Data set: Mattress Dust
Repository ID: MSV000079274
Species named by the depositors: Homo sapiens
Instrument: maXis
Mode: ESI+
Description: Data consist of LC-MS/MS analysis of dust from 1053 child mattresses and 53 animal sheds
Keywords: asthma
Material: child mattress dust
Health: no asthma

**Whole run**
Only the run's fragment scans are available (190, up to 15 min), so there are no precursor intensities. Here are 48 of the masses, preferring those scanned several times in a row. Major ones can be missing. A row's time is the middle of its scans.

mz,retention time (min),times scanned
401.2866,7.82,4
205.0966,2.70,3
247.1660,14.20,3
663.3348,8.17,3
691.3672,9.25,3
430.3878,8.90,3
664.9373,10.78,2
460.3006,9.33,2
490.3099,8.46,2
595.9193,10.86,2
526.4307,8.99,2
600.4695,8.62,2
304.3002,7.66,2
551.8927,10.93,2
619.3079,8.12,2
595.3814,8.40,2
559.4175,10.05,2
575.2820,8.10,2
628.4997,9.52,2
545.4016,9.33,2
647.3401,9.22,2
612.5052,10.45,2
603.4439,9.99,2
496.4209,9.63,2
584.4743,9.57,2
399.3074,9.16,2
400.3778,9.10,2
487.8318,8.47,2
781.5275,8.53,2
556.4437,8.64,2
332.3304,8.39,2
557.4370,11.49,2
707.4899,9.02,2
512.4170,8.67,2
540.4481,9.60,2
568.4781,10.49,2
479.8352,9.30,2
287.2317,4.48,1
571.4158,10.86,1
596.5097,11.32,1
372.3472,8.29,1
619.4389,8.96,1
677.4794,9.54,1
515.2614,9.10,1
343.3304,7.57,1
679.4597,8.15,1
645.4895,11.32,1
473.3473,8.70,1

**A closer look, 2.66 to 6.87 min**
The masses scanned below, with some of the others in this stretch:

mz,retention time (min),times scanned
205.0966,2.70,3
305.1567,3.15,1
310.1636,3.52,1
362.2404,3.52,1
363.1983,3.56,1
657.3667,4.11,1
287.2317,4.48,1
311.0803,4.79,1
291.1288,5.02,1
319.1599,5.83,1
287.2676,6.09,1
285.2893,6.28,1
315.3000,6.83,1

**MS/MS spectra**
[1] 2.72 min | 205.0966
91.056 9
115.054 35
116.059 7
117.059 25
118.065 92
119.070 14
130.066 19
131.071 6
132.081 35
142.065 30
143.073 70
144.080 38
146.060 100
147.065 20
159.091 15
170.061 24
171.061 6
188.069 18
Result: Level 2: Tryptophan | C11H12N2O2 | [M+H]+ | NC(Cc1c[nH]c2ccccc12)C(=O)O.
Assigned peaks: 188.069 C11H10NO2+ loss of NH3; 170.061 C11H8NO+ loss of H2O + NH3; 159.091 C10H11N2+ tryptophan immonium; 146.060 C9H8NO+ loss of C2H5NO; 144.080 C10H10N+ loss of CH3NO2; 142.065 C10H8N+ loss of CH5NO2; 132.081 C9H10N+ (*Cc1c[nH]c2ccccc12); 130.066 C9H8N+ indolylmethyl (quinolinium); 118.065 C8H8N+ (*c1c[nH]c2ccccc12); 115.054 C9H7+ loss of C2H6N2O2; 91.056 C7H7+

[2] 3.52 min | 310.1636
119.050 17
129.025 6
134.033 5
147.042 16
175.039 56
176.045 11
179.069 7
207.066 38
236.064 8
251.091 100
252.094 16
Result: C16H24NO5, seen as [M]+. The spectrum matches Sinapine, COc1cc(C=CC(=O)OCC[N+](C)(C)C)cc(OC)c1O (MSI level 2). Isomers are not excluded.
Assigned peaks: 251.091 C13H15O5+ (*CCOC(=O)C=Cc1cc(OC)c(O)c(OC)c1); 207.066 C11H11O4+ (*C(=O)C=Cc1cc(OC)c(O)c(OC)c1); 179.069 C10H11O3+ (*C=Cc1cc(OC)c(O)c(OC)c1); 119.050 C8H7O+

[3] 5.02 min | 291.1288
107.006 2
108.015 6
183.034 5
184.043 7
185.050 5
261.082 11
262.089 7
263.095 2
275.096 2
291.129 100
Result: Putatively Ethyltriphenylphosphonium (C20H20P, [M]+): CC[P+](c1ccccc1)(c1ccccc1)c1ccccc1 Isomers are not excluded.
Assigned peaks: 291.129 C20H20P+ (precursor); 275.096 C19H16P+ loss of CH4; 261.082 C18H14P+ loss of C2H6; 185.050 C12H10P+; 183.034 C12H8P+

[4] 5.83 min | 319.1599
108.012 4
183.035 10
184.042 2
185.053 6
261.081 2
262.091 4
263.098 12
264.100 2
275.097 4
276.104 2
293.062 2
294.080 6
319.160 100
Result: C22H24P+; most likely C22H24P as [M]+. No structure assigned. (p = 1.00).
Assigned peaks: 319.160 C22H24P+ (precursor); 275.097 C19H16P+ loss of C3H8; 263.098 C18H16P+ loss of C4H8; 261.081 C18H14P+ loss of C4H10; 185.053 C12H10P+; 183.035 C12H8P+
Candidates for C22H24P [M]+, with the chance of each: 2-methylpropyl(triphenyl)phosphanium, CC(C)C[P+](c1ccccc1)(c1ccccc1)c1ccccc1, p=0.19; Butyl-triphenylphosphonium, CCCC[P+](c1ccccc1)(c1ccccc1)c1ccccc1, p=0.19; not listed, p=0.62

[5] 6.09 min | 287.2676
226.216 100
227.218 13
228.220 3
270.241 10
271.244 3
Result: C16H35N2O2+; most likely C16H34N2O2 as [M+H]+. No structure assigned. (p = 0.99).
Assigned peaks: 270.241 C16H32NO2+ loss of NH3; 226.216 C14H28NO+ loss of C2H7NO
Candidates for C16H34N2O2 [M+H]+, with the chance of each: N-[2-(2-hydroxyethylamino)ethyl]dodecanamide, CCCCCCCCCCCC(=O)NCCNCCO, p=0.47; N-(2-aminoethyl)-N-(2-hydroxyethyl)dodecanamide, CCCCCCCCCCCC(=O)N(CCN)CCO, p=0.05; not listed, p=0.48

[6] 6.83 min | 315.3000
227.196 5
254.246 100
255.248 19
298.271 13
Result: C18H39N2O2+; most likely C18H38N2O2 as [M+H]+. No structure assigned. (p = 0.99).
Assigned peaks: 298.271 C18H36NO2+ loss of NH3; 254.246 C16H32NO+ loss of C2H7NO

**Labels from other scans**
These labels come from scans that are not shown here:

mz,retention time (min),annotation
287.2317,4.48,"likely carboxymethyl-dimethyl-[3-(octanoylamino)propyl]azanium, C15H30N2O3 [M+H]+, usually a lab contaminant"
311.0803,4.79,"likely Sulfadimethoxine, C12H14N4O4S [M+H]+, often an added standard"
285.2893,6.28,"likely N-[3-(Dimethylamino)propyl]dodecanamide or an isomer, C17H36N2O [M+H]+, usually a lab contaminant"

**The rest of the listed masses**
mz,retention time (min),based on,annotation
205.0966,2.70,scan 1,"putatively Tryptophan, C11H12N2O2 [M+H]+"
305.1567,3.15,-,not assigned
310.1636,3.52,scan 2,"putatively Sinapine, C16H24NO5 [M]+"
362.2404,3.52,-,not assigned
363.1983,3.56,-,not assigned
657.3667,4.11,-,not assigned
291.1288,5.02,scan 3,"putatively Ethyltriphenylphosphonium, C20H20P [M]+, usually a lab contaminant"
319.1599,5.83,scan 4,probably C22H24P [M]+
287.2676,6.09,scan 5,probably C16H34N2O2 [M+H]+
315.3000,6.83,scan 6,probably C18H38N2O2 [M+H]+